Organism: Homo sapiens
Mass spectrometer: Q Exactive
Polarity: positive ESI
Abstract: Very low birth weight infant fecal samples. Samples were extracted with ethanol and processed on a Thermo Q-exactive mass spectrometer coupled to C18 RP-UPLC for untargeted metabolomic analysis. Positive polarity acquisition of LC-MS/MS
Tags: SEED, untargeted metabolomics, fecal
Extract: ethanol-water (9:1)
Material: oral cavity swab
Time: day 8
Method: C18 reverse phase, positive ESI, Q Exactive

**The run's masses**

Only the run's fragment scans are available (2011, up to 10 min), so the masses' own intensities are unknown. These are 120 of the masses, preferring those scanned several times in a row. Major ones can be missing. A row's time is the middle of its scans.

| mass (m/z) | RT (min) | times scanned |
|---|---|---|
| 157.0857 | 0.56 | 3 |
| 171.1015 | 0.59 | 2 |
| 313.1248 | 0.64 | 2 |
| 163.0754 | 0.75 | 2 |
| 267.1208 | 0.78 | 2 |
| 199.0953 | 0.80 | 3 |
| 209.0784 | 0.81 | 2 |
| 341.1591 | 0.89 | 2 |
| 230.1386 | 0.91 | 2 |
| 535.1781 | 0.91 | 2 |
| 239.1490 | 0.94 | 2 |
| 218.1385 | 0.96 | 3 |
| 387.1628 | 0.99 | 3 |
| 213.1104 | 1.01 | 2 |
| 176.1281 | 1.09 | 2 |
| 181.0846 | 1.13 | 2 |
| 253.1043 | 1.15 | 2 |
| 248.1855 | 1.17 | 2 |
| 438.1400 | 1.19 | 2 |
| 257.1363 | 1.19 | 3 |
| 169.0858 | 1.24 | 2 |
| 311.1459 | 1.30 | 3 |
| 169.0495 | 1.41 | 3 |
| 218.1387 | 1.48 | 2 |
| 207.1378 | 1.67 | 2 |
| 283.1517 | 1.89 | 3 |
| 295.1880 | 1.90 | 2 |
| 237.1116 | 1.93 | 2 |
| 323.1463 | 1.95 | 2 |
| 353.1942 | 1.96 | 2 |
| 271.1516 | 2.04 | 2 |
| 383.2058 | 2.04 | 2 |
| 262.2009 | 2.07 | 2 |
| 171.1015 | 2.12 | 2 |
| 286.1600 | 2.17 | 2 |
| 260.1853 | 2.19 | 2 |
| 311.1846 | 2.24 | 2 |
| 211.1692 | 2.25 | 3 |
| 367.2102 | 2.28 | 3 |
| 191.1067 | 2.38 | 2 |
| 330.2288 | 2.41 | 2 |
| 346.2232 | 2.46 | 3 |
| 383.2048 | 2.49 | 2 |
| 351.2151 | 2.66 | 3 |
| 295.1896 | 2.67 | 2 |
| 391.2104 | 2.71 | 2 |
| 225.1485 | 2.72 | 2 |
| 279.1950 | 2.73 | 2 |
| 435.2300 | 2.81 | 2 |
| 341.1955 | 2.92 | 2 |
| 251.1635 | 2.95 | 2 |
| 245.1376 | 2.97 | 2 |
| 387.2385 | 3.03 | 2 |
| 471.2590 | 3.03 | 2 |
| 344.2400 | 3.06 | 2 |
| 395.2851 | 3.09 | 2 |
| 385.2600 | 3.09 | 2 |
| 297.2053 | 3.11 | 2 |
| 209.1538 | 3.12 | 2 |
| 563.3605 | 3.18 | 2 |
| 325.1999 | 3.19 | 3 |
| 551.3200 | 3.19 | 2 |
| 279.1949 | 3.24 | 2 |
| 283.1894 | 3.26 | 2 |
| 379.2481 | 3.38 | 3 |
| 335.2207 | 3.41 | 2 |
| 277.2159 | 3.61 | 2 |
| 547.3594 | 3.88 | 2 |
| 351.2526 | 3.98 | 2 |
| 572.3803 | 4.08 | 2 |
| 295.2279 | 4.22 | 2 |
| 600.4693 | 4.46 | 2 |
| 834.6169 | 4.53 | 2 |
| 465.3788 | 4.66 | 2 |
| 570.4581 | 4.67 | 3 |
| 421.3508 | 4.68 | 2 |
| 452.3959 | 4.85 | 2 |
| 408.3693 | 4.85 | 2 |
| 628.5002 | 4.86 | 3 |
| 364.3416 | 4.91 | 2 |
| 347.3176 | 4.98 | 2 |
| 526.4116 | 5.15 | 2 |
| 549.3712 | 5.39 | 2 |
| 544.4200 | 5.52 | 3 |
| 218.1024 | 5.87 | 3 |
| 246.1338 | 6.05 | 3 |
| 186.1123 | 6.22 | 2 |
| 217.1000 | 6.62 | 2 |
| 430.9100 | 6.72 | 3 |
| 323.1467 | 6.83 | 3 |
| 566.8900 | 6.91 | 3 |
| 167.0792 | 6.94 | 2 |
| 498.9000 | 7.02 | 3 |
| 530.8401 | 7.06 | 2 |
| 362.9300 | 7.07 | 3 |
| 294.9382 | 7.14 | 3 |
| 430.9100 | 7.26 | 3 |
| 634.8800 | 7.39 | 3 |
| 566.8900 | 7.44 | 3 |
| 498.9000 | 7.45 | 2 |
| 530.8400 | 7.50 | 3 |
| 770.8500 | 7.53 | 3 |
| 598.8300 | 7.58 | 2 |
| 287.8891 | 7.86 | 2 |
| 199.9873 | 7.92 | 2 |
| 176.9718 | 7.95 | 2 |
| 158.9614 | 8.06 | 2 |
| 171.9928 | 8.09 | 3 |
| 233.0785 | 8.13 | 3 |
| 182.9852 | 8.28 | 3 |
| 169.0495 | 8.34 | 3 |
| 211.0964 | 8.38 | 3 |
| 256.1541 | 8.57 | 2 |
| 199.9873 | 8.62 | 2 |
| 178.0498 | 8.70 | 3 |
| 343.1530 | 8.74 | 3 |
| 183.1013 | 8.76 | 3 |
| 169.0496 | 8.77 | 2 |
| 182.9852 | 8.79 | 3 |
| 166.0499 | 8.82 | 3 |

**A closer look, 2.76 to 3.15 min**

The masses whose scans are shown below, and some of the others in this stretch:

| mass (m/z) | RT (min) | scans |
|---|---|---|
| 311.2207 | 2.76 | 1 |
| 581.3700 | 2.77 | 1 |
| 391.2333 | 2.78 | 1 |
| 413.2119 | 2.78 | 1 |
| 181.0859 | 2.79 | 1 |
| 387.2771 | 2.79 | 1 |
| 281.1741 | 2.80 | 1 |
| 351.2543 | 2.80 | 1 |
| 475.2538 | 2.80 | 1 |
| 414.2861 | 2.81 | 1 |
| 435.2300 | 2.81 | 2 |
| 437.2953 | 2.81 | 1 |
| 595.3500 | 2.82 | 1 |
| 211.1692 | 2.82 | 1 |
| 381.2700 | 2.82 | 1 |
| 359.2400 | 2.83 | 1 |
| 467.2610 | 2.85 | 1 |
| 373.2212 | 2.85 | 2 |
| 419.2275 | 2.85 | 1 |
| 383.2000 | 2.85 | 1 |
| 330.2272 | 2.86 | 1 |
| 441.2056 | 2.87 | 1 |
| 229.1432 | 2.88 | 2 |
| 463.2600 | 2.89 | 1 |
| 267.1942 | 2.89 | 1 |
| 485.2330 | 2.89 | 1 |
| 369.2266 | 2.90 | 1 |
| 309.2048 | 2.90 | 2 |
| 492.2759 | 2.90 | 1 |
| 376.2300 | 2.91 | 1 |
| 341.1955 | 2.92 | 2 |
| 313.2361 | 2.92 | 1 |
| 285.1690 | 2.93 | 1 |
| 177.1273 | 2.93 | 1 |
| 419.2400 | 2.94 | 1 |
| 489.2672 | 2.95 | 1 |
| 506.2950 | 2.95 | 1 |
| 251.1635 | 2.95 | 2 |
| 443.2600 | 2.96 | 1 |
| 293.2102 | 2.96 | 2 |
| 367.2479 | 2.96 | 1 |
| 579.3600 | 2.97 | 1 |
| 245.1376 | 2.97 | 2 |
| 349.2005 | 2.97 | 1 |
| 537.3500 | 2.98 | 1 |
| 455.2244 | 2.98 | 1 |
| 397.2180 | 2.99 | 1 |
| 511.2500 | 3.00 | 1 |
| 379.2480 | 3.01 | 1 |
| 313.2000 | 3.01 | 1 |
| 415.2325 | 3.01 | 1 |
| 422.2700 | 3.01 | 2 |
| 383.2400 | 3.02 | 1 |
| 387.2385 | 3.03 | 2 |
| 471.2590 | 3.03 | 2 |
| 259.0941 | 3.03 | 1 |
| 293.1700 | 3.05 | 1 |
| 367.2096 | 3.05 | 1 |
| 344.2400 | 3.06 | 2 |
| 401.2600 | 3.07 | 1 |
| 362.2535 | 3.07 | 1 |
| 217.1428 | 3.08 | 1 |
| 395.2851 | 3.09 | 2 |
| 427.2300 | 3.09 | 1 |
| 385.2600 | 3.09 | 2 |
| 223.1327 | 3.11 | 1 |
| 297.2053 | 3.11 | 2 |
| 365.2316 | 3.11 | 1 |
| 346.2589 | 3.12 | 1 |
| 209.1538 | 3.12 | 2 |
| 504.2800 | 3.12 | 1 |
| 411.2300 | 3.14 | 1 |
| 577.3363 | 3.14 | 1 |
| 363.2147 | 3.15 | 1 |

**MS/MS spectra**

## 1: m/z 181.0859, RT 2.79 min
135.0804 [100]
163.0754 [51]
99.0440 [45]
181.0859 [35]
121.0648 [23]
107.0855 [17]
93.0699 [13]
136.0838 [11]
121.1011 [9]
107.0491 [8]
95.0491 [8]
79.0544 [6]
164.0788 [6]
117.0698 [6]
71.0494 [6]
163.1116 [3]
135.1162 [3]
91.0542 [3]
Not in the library, but it fragments like Phloroglucinol (Oc1cc(O)cc(O)c1) offset by +54.0470 = +C4H6. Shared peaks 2, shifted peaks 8. Ion C10H13O3+, neutral C10H12O3. Treat the relationship as a lead only.
Assigned peaks: m/z 71.0494 C4H7O+; m/z 99.0440 C5H7O2+ (C5H6O lost); m/z 107.0855 C8H11+ (C2H2O3 lost); m/z 121.0648 C8H9O+ (C2H4O2 lost); m/z 163.0754 C10H11O2+ (H2O lost); m/z 181.0859 precursor

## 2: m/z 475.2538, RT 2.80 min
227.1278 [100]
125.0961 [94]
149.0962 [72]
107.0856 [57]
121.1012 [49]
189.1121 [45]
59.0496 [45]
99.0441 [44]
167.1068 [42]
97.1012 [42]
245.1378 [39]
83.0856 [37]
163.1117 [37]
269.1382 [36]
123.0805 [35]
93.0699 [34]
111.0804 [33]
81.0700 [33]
Ion formula probably C23H39O10+. Another ion of the same compound would help confirm this. (p = 0.80).
Assigned peaks: m/z 59.0496 C3H7O+; m/z 81.0700 C6H9+; m/z 83.0856 C6H11+; m/z 93.0699 C7H9+; m/z 97.1012 C7H13+; m/z 99.0441 C5H7O2+; m/z 107.0856 C8H11+; m/z 111.0804 C7H11O+; m/z 163.1117 C11H15O+; m/z 167.1068 C10H15O2+; m/z 189.1121 C9H17O4+; m/z 227.1278 C12H19O4+; m/z 245.1378 C12H21O5+; m/z 269.1382 C14H21O5+

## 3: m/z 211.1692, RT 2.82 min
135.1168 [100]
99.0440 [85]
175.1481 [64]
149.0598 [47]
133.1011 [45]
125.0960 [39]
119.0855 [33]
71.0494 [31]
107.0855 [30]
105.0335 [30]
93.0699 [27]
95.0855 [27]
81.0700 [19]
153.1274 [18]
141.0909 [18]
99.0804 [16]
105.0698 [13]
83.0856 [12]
The ion is C13H23O2+. (p = 1.00).
Assigned peaks: m/z 71.0494 C4H7O+; m/z 81.0700 C6H9+; m/z 83.0856 C6H11+; m/z 93.0699 C7H9+; m/z 95.0855 C7H11+; m/z 99.0440 C5H7O2+; m/z 99.0804 C6H11O+; m/z 105.0698 C8H9+; m/z 107.0855 C8H11+; m/z 135.1168 C10H15+ (C3H8O2 lost); m/z 141.0909 C8H13O2+ (C5H10 lost); m/z 153.1274 C10H17O+ (C3H6O lost); m/z 175.1481 C13H19+ (2 H2O lost)

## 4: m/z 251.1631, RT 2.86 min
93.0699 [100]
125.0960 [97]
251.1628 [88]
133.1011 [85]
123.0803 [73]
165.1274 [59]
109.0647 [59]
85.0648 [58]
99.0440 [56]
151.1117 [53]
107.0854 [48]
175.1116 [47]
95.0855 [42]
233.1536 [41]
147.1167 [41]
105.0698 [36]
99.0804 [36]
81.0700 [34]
The ion is C15H23O3+. (p = 1.00).
Assigned peaks: m/z 81.0700 C6H9+; m/z 85.0648 C5H9O+; m/z 93.0699 C7H9+; m/z 95.0855 C7H11+; m/z 99.0440 C5H7O2+; m/z 99.0804 C6H11O+; m/z 105.0698 C8H9+; m/z 107.0854 C8H11+; m/z 109.0647 C7H9O+; m/z 147.1167 C11H15+; m/z 151.1117 C10H15O+; m/z 165.1274 C11H17O+ (C4H6O2 lost); m/z 175.1116 C12H15O+ (C3H8O2 lost); m/z 233.1536 C15H21O2+ (H2O lost); m/z 251.1628 precursor

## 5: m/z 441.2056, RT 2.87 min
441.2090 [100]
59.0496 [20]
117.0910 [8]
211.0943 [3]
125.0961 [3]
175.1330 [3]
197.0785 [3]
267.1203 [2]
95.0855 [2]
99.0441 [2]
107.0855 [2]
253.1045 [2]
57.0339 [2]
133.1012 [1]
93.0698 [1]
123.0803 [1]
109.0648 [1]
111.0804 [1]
Likely formula C20H34O9 ([M+Na]+, ion C20H34NaO9+). (p = 0.97).
Assigned peaks: m/z 57.0339 C3H5O+; m/z 59.0496 C3H7O+; m/z 93.0698 C7H9+; m/z 95.0855 C7H11+; m/z 99.0441 C5H7O2+; m/z 107.0855 C8H11+; m/z 109.0648 C7H9O+; m/z 111.0804 C7H11O+; m/z 117.0910 C6H13O2+; m/z 175.1330 C9H19O3+; m/z 197.0785 C8H14NaO4+; m/z 211.0943 C9H16NaO4+; m/z 253.1045 C11H18NaO5+; m/z 267.1203 C12H20NaO5+; m/z 441.2090 precursor

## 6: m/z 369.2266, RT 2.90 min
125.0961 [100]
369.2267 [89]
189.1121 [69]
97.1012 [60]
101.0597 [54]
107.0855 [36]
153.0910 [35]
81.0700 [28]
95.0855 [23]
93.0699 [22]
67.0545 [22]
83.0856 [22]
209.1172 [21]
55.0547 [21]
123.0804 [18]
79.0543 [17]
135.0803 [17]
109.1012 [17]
The ion is C20H33O6+. (p = 1.00).
Assigned peaks: m/z 55.0547 C4H7+; m/z 67.0545 C5H7+; m/z 79.0543 C6H7+; m/z 81.0700 C6H9+; m/z 83.0856 C6H11+; m/z 93.0699 C7H9+; m/z 95.0855 C7H11+; m/z 97.1012 C7H13+; m/z 101.0597 C5H9O2+; m/z 107.0855 C8H11+; m/z 109.1012 C8H13+; m/z 153.0910 C9H13O2+; m/z 189.1121 C9H17O4+; m/z 209.1172 C12H17O3+; m/z 369.2267 precursor

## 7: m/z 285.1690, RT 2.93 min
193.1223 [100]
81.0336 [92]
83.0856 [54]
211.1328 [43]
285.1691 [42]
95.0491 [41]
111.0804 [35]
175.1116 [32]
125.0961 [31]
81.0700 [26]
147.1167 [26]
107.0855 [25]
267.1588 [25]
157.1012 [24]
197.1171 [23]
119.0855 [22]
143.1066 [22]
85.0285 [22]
The ion is C15H25O5+. (p = 0.94).
Assigned peaks: m/z 81.0336 C5H5O+; m/z 81.0700 C6H9+; m/z 83.0856 C6H11+; m/z 85.0285 C4H5O2+; m/z 95.0491 C6H7O+; m/z 107.0855 C8H11+; m/z 111.0804 C7H11O+; m/z 119.0855 C9H11+; m/z 143.1066 C8H15O2+; m/z 147.1167 C11H15+; m/z 157.1012 C12H13+; m/z 175.1116 C12H15O+; m/z 193.1223 C12H17O2+ (C3H8O3 lost); m/z 197.1171 C11H17O3+ (C4H8O2 lost); m/z 211.1328 C12H19O3+ (C3H6O2 lost); m/z 267.1588 C15H23O4+ (H2O lost); m/z 285.1691 precursor

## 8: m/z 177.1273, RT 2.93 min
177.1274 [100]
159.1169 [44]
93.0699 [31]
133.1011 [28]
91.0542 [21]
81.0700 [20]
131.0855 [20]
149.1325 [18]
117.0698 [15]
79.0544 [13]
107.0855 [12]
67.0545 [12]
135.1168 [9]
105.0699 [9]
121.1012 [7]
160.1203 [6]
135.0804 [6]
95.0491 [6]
The ion is C12H17O+. (p = 1.00).
Assigned peaks: m/z 67.0545 C5H7+; m/z 79.0544 C6H7+ (C6H10O lost); m/z 81.0700 C6H9+ (C6H8O lost); m/z 91.0542 C7H7+ (C5H10O lost); m/z 93.0699 C7H9+ (C5H8O lost); m/z 95.0491 C6H7O+ (C6H10 lost); m/z 105.0699 C8H9+ (C4H8O lost); m/z 107.0855 C8H11+ (C4H6O lost); m/z 117.0698 C9H9+ (C3H8O lost); m/z 131.0855 C10H11+ (C2H6O lost); m/z 135.1168 C10H15+ (C2H2O lost); m/z 149.1325 C11H17+ (CO lost); m/z 159.1169 C12H15+ (H2O lost); m/z 177.1274 precursor

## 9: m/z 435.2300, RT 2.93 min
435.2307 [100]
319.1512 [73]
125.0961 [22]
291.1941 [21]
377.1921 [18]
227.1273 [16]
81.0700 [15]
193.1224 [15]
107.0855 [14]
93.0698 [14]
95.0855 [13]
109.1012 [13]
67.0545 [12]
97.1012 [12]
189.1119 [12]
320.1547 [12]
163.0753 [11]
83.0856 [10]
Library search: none. No confident formula. Low-mass fragments fit 109.1012 C8H13+, 107.0855 C8H11+, 97.1012 C7H13+, 95.0855 C7H11+, 93.0698 C7H9+, 83.0856 C6H11+, 81.0700 C6H9+, 67.0545 C5H7+.

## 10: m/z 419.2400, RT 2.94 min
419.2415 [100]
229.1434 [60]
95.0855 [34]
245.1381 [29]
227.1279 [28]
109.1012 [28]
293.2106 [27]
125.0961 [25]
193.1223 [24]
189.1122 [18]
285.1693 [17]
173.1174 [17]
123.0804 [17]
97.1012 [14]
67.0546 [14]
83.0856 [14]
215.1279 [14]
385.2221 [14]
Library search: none. Ranked ion formulas (unconfirmed): C22H36NaO6+ 0.16. Low-mass fragments fit 173.1174 C9H17O3+, 109.1012 C8H13+, 97.1012 C7H13+, 95.0855 C7H11+, 83.0856 C6H11+, 67.0546 C5H7+.

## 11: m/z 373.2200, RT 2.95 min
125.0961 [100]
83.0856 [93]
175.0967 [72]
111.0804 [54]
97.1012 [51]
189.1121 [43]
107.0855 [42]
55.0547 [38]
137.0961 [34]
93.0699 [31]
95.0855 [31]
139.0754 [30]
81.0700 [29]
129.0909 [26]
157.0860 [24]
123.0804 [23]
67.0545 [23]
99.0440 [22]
Likely formula C19H32O7 ([M+H]+, ion C19H33O7+). (p = 0.81).
Assigned peaks: m/z 55.0547 C4H7+; m/z 67.0545 C5H7+; m/z 81.0700 C6H9+; m/z 83.0856 C6H11+; m/z 93.0699 C7H9+; m/z 95.0855 C7H11+; m/z 97.1012 C7H13+; m/z 99.0440 C5H7O2+; m/z 107.0855 C8H11+; m/z 111.0804 C7H11O+; m/z 129.0909 C7H13O2+; m/z 137.0961 C9H13O+; m/z 139.0754 C8H11O2+; m/z 157.0860 C8H13O3+; m/z 175.0967 C8H15O4+; m/z 189.1121 C9H17O4+

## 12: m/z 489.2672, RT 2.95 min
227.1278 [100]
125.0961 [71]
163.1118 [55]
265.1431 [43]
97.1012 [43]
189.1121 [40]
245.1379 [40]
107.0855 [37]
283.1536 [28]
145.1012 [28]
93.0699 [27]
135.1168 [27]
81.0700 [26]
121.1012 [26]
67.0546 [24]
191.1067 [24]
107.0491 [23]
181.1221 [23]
The ion is C24H41O10+. (p = 0.98).
Assigned peaks: m/z 67.0546 C5H7+; m/z 81.0700 C6H9+; m/z 93.0699 C7H9+; m/z 97.1012 C7H13+; m/z 107.0491 C7H7O+; m/z 107.0855 C8H11+; m/z 135.1168 C10H15+; m/z 145.1012 C11H13+; m/z 163.1118 C11H15O+; m/z 181.1221 C11H17O2+; m/z 189.1121 C9H17O4+; m/z 191.1067 C12H15O2+; m/z 227.1278 C12H19O4+; m/z 245.1379 C12H21O5+; m/z 265.1431 C15H21O4+; m/z 283.1536 C15H23O5+

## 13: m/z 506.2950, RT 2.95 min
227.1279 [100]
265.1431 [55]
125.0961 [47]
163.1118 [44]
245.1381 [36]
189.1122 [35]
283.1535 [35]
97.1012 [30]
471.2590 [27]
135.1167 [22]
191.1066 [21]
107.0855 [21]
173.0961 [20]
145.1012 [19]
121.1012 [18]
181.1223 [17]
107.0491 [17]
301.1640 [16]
Likely formula C24H40O10 ([M+NH4]+, ion C24H44NO10+). (p = 0.86).
Assigned peaks: m/z 97.1012 C7H13+; m/z 107.0491 C7H7O+; m/z 107.0855 C8H11+; m/z 135.1167 C10H15+; m/z 145.1012 C11H13+; m/z 163.1118 C11H15O+; m/z 173.0961 C12H13O+; m/z 181.1223 C11H17O2+; m/z 189.1122 C9H17O4+; m/z 191.1066 C12H15O2+; m/z 227.1279 C12H19O4+; m/z 245.1381 C12H21O5+; m/z 265.1431 C15H21O4+; m/z 283.1535 C15H23O5+; m/z 301.1640 C15H25O6+; m/z 471.2590 C24H39O9+ (H2O + NH3 lost)

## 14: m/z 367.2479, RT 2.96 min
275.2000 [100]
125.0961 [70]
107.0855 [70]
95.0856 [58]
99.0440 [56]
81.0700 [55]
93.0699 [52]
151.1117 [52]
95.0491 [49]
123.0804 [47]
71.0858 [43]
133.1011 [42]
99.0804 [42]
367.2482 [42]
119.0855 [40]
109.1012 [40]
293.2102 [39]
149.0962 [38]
Ion formula probably C21H35O5+. (p = 0.81).
Assigned peaks: m/z 71.0858 C5H11+; m/z 81.0700 C6H9+; m/z 93.0699 C7H9+; m/z 95.0491 C6H7O+; m/z 95.0856 C7H11+; m/z 99.0440 C5H7O2+; m/z 99.0804 C6H11O+; m/z 107.0855 C8H11+; m/z 109.1012 C8H13+; m/z 119.0855 C9H11+; m/z 151.1117 C10H15O+; m/z 275.2000 C18H27O2+ (C3H8O3 lost); m/z 293.2102 C18H29O3+ (C3H6O2 lost); m/z 367.2482 precursor

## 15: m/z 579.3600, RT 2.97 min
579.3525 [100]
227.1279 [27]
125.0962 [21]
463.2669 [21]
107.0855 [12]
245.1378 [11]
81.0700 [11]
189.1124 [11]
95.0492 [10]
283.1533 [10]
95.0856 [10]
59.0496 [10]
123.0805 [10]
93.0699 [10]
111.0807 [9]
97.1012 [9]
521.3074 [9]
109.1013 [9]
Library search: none. No confident formula. Low-mass fragments fit 111.0807 C7H11O+, 109.1013 C8H13+, 107.0855 C8H11+, 97.1012 C7H13+, 95.0856 C7H11+, 93.0699 C7H9+, 81.0700 C6H9+, 59.0496 C3H7O+.

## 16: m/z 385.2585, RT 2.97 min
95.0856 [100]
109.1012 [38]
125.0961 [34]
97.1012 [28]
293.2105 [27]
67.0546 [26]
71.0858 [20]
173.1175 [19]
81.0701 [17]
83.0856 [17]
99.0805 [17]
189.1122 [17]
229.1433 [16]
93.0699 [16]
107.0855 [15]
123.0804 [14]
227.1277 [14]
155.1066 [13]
Ion formula probably C21H37O6+. (p = 0.74).
Assigned peaks: m/z 67.0546 C5H7+; m/z 71.0858 C5H11+; m/z 81.0701 C6H9+; m/z 83.0856 C6H11+; m/z 93.0699 C7H9+; m/z 95.0856 C7H11+; m/z 97.1012 C7H13+; m/z 99.0805 C6H11O+; m/z 107.0855 C8H11+; m/z 109.1012 C8H13+; m/z 155.1066 C9H15O2+; m/z 173.1175 C9H17O3+; m/z 189.1122 C9H17O4+; m/z 227.1277 C12H19O4+; m/z 229.1433 C12H21O4+; m/z 293.2105 C18H29O3+ (C3H8O3 lost)

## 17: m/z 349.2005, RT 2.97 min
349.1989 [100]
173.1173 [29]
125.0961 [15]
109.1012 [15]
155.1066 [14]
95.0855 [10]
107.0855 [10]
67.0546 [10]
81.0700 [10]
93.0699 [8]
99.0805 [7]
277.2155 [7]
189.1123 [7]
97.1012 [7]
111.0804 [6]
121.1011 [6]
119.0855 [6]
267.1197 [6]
Ion formula probably C18H30NaO5+. (p = 0.67).
Assigned peaks: m/z 67.0546 C5H7+; m/z 81.0700 C6H9+; m/z 93.0699 C7H9+; m/z 95.0855 C7H11+; m/z 97.1012 C7H13+; m/z 99.0805 C6H11O+; m/z 107.0855 C8H11+; m/z 109.1012 C8H13+; m/z 111.0804 C7H11O+; m/z 119.0855 C9H11+; m/z 155.1066 C9H15O2+; m/z 173.1173 C9H17O3+; m/z 189.1123 C9H17O4+; m/z 267.1197 C12H20NaO5+ (C6H10 lost); m/z 349.1989 precursor

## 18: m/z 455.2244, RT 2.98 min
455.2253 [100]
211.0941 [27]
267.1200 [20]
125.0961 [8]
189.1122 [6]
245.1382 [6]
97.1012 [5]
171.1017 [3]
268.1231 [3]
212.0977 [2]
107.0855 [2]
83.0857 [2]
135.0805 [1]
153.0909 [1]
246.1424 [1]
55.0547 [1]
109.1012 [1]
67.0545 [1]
Ion formula probably C21H36NaO9+.
Assigned peaks: m/z 83.0857 C6H11+; m/z 97.1012 C7H13+; m/z 107.0855 C8H11+; m/z 171.1017 C9H15O3+; m/z 189.1122 C9H17O4+; m/z 211.0941 C9H16NaO4+; m/z 245.1382 C12H21O5+; m/z 267.1200 C12H20NaO5+; m/z 455.2253 precursor

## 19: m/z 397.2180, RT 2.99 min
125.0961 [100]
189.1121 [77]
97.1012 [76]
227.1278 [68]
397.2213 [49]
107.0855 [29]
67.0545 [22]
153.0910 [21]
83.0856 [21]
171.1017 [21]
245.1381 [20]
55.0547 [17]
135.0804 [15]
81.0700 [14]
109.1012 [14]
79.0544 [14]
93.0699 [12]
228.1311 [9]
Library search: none. No confident formula. Low-mass fragments fit 109.1012 C8H13+, 107.0855 C8H11+, 97.1012 C7H13+, 93.0699 C7H9+, 83.0856 C6H11+, 81.0700 C6H9+, 79.0544 C6H7+, 67.0545 C5H7+, 55.0547 C4H7+.

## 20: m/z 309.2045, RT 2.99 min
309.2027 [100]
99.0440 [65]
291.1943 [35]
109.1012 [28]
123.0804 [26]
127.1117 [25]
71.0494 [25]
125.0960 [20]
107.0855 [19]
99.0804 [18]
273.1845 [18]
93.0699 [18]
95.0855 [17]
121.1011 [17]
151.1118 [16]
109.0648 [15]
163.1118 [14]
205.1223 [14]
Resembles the [M+H-H2O]+ spectrum of FA 18:3;O2 (m/z 293.2111); the precursor differs by +O. 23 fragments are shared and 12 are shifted. Ion formula C18H29O4+. The scaffold is a hypothesis.
Assigned peaks: m/z 71.0494 C4H7O+; m/z 93.0699 C7H9+; m/z 95.0855 C7H11+; m/z 99.0440 C5H7O2+; m/z 99.0804 C6H11O+; m/z 107.0855 C8H11+; m/z 109.0648 C7H9O+; m/z 109.1012 C8H13+; m/z 151.1118 C10H15O+; m/z 163.1118 C11H15O+; m/z 205.1223 C13H17O2+; m/z 291.1943 C18H27O3+ (H2O lost); m/z 309.2027 precursor

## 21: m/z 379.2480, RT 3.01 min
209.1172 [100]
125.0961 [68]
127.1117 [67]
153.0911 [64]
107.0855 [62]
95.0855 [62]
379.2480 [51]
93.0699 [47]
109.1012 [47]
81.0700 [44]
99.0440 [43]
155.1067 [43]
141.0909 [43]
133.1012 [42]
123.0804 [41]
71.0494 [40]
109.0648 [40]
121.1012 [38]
The ion is C22H35O5+. (p = 1.00).
Assigned peaks: m/z 71.0494 C4H7O+; m/z 81.0700 C6H9+; m/z 93.0699 C7H9+; m/z 95.0855 C7H11+; m/z 99.0440 C5H7O2+; m/z 107.0855 C8H11+; m/z 109.0648 C7H9O+; m/z 109.1012 C8H13+; m/z 127.1117 C8H15O+; m/z 141.0909 C8H13O2+; m/z 153.0911 C9H13O2+; m/z 155.1067 C9H15O2+; m/z 209.1172 C12H17O3+; m/z 379.2480 precursor

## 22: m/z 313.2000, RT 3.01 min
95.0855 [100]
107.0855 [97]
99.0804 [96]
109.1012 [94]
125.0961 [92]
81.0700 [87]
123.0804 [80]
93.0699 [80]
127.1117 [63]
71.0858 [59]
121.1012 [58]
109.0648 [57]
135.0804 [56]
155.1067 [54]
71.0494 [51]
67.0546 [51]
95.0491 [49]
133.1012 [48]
The ion is C17H29O5+. Another ion of the same compound would help confirm this. (p = 0.97).
Assigned peaks: m/z 67.0546 C5H7+; m/z 71.0494 C4H7O+; m/z 71.0858 C5H11+; m/z 81.0700 C6H9+; m/z 93.0699 C7H9+; m/z 95.0491 C6H7O+; m/z 95.0855 C7H11+; m/z 99.0804 C6H11O+; m/z 107.0855 C8H11+; m/z 109.0648 C7H9O+; m/z 109.1012 C8H13+; m/z 127.1117 C8H15O+; m/z 155.1067 C9H15O2+

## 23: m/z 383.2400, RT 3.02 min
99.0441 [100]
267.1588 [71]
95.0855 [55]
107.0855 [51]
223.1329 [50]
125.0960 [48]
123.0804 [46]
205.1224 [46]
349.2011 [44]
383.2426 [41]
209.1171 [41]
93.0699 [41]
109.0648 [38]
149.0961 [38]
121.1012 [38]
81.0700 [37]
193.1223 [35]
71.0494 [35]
The ion is C21H35O6+. Another ion of the same compound would help confirm this. (p = 0.92).
Assigned peaks: m/z 71.0494 C4H7O+; m/z 81.0700 C6H9+; m/z 93.0699 C7H9+; m/z 95.0855 C7H11+; m/z 99.0441 C5H7O2+; m/z 107.0855 C8H11+; m/z 109.0648 C7H9O+; m/z 193.1223 C12H17O2+; m/z 205.1224 C13H17O2+; m/z 209.1171 C12H17O3+; m/z 223.1329 C13H19O3+; m/z 267.1588 C15H23O4+; m/z 349.2011 C20H29O5+; m/z 383.2426 precursor

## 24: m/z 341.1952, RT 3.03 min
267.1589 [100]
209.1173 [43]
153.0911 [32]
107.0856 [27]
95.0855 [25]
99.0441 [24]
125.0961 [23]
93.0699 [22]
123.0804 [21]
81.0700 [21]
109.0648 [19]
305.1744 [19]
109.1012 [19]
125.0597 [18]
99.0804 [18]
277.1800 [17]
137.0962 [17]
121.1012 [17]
The ion is C18H29O6+. (p = 0.96).
Assigned peaks: m/z 81.0700 C6H9+; m/z 93.0699 C7H9+; m/z 95.0855 C7H11+; m/z 99.0441 C5H7O2+; m/z 99.0804 C6H11O+; m/z 107.0856 C8H11+; m/z 109.0648 C7H9O+; m/z 109.1012 C8H13+; m/z 125.0597 C7H9O2+; m/z 137.0962 C9H13O+; m/z 153.0911 C9H13O2+; m/z 209.1173 C12H17O3+; m/z 267.1589 C15H23O4+ (C3H6O2 lost); m/z 277.1800 C17H25O3+ (CH2O2 + H2O lost); m/z 305.1744 C18H25O4+ (2 H2O lost)

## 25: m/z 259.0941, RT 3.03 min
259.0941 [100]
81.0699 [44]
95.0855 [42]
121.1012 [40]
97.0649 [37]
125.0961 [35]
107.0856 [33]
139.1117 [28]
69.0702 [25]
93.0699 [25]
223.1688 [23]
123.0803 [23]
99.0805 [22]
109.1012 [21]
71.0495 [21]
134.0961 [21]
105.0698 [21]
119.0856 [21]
Likely formula C13H16O4 ([M+Na]+, ion C13H16NaO4+). (p = 0.90).
Assigned peaks: m/z 69.0702 C5H9+; m/z 71.0495 C4H7O+; m/z 81.0699 C6H9+; m/z 93.0699 C7H9+; m/z 95.0855 C7H11+; m/z 97.0649 C6H9O+; m/z 99.0805 C6H11O+; m/z 105.0698 C8H9+; m/z 107.0856 C8H11+; m/z 109.1012 C8H13+; m/z 119.0856 C9H11+; m/z 139.1117 C9H15O+; m/z 259.0941 precursor

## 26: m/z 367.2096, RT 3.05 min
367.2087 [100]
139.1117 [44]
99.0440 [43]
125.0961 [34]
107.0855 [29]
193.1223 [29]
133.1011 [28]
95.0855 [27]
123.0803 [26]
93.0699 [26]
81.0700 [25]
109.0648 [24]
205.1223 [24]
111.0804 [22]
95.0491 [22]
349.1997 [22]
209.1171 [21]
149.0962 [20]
Likely formula C18H32O6 ([M+Na]+, ion C18H32NaO6+). Another ion of the same compound would help confirm this. (p = 0.93).
Assigned peaks: m/z 81.0700 C6H9+; m/z 93.0699 C7H9+; m/z 95.0491 C6H7O+; m/z 95.0855 C7H11+; m/z 99.0440 C5H7O2+; m/z 107.0855 C8H11+; m/z 109.0648 C7H9O+; m/z 111.0804 C7H11O+; m/z 139.1117 C9H15O+; m/z 193.1223 C12H17O2+; m/z 209.1171 C12H17O3+; m/z 349.1997 C18H30NaO5+ (H2O lost); m/z 367.2087 precursor

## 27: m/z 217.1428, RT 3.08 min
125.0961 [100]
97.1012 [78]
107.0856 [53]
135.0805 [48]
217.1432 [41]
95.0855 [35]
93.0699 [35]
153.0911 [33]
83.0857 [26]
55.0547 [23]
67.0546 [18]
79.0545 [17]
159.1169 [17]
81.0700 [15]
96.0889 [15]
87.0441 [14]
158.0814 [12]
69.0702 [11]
The ion is C11H21O4+. (p = 1.00).
Assigned peaks: m/z 55.0547 C4H7+; m/z 67.0546 C5H7+; m/z 69.0702 C5H9+; m/z 79.0545 C6H7+; m/z 81.0700 C6H9+; m/z 83.0857 C6H11+; m/z 87.0441 C4H7O2+; m/z 93.0699 C7H9+; m/z 95.0855 C7H11+; m/z 97.1012 C7H13+; m/z 107.0856 C8H11+; m/z 153.0911 C9H13O2+; m/z 217.1432 precursor

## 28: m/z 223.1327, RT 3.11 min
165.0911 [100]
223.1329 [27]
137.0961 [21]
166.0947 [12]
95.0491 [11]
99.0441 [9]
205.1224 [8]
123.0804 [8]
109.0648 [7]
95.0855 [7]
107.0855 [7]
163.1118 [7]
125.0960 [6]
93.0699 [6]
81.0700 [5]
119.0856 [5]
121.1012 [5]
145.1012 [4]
The ion is C13H19O3+. (p = 1.00).
Assigned peaks: m/z 81.0700 C6H9+; m/z 93.0699 C7H9+; m/z 95.0491 C6H7O+; m/z 95.0855 C7H11+; m/z 99.0441 C5H7O2+; m/z 107.0855 C8H11+; m/z 109.0648 C7H9O+; m/z 119.0856 C9H11+; m/z 137.0961 C9H13O+ (C4H6O2 lost); m/z 145.1012 C11H13+ (C2H6O3 lost); m/z 163.1118 C11H15O+ (C2H4O2 lost); m/z 165.0911 C10H13O2+ (C3H6O lost); m/z 205.1224 C13H17O2+ (H2O lost); m/z 223.1329 precursor

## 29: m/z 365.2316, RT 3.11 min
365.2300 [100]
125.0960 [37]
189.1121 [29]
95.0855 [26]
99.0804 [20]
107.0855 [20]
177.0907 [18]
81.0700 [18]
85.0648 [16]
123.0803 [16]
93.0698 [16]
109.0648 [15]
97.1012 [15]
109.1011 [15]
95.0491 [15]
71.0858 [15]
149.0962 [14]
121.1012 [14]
Ion formula probably C21H33O5+. (p = 0.77).
Assigned peaks: m/z 71.0858 C5H11+; m/z 81.0700 C6H9+; m/z 85.0648 C5H9O+; m/z 93.0698 C7H9+; m/z 95.0491 C6H7O+; m/z 95.0855 C7H11+; m/z 97.1012 C7H13+; m/z 99.0804 C6H11O+; m/z 107.0855 C8H11+; m/z 109.0648 C7H9O+; m/z 109.1011 C8H13+; m/z 177.0907 C11H13O2+; m/z 189.1121 C9H17O4+; m/z 365.2300 precursor

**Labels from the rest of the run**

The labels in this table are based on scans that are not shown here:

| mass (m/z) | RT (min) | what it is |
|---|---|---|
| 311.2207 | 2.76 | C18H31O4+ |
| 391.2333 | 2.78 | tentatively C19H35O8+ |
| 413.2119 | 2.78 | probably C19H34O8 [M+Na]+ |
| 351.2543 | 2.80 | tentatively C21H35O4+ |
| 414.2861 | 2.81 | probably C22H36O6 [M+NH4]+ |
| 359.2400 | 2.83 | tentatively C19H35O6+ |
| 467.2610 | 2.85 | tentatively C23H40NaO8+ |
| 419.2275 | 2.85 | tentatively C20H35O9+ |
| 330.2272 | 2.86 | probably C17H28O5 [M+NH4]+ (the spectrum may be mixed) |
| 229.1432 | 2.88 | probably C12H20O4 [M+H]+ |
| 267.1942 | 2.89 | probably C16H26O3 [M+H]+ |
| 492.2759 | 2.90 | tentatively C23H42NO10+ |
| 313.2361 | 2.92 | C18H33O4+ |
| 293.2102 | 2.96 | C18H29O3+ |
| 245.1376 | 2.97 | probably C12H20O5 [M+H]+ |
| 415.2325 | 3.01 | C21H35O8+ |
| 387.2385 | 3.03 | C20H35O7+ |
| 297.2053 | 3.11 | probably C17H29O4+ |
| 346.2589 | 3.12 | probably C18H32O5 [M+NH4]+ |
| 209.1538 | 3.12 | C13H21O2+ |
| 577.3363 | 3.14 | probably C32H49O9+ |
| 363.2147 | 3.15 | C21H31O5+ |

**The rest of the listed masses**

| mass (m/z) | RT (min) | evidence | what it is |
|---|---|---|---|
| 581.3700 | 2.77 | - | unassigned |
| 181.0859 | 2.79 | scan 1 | C10H13O3+ |
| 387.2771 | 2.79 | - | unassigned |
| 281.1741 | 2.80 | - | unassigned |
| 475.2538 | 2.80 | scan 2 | tentatively C23H39O10+ |
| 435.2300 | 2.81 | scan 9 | unassigned |
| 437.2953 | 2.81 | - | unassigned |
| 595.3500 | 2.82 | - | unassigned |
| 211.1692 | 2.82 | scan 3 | C13H23O2+ |
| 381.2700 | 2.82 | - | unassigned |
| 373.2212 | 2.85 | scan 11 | probably C19H32O7 [M+H]+ |
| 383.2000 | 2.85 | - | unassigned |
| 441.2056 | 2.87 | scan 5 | probably C20H34O9 [M+Na]+ |
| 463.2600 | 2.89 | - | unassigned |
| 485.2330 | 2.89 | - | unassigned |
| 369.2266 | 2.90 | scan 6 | C20H33O6+ |
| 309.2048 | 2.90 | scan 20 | C18H29O4+ |
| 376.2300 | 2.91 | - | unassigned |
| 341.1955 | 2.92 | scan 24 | C18H29O6+ |
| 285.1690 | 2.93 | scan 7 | C15H25O5+ |
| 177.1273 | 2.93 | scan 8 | C12H17O+ |
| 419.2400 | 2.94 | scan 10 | unassigned |
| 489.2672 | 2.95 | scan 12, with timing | probably [M+H]+ of the molecule that gives 506.2950 (C24H40O10) |
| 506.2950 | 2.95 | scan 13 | probably C24H40O10 [M+NH4]+ |
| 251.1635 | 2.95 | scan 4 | C15H23O3+ |
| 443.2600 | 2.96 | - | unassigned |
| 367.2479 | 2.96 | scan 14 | tentatively C21H35O5+ |
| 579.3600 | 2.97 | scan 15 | unassigned |
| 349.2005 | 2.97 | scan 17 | tentatively C18H30NaO5+ |
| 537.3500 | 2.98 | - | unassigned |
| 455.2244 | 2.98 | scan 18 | tentatively C21H36NaO9+ |
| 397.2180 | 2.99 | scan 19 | unassigned |
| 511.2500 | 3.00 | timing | probably [M+Na]+ of the molecule that gives 506.2950 (C24H40O10) |
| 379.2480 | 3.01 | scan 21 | C22H35O5+ |
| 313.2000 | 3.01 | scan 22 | probably C17H29O5+ |
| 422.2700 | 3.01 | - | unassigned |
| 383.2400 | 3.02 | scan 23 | probably C21H35O6+ |
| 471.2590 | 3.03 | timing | probably [M+H-H2O]+ of the molecule that gives 506.2950 (C24H40O10) |
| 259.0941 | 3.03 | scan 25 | probably C13H16O4 [M+Na]+ |
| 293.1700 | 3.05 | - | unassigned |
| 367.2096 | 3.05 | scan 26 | probably C18H32O6 [M+Na]+ |
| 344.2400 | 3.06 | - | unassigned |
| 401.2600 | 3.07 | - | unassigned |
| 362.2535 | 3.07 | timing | probably [M+NH4]+ of the molecule that gives 367.2096 (C18H32O6) |
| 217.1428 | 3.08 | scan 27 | C11H21O4+ |
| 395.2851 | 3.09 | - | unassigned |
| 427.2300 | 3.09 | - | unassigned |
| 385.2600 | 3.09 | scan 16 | tentatively C21H37O6+ |
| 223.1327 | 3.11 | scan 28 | C13H19O3+ |
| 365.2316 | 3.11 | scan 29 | tentatively C21H33O5+ |
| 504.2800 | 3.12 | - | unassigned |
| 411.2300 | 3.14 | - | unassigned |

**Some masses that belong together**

- At 2.95 min, 4 masses probably come from one molecule, C24H40O10: 506.2950 [M+NH4]+, 489.2672 [M+H]+, 511.2500 [M+Na]+ and 471.2590 [M+H-H2O]+.
- At 3.05 min, 2 masses probably come from one molecule, C18H32O6: 367.2096 [M+Na]+ and 362.2535 [M+NH4]+.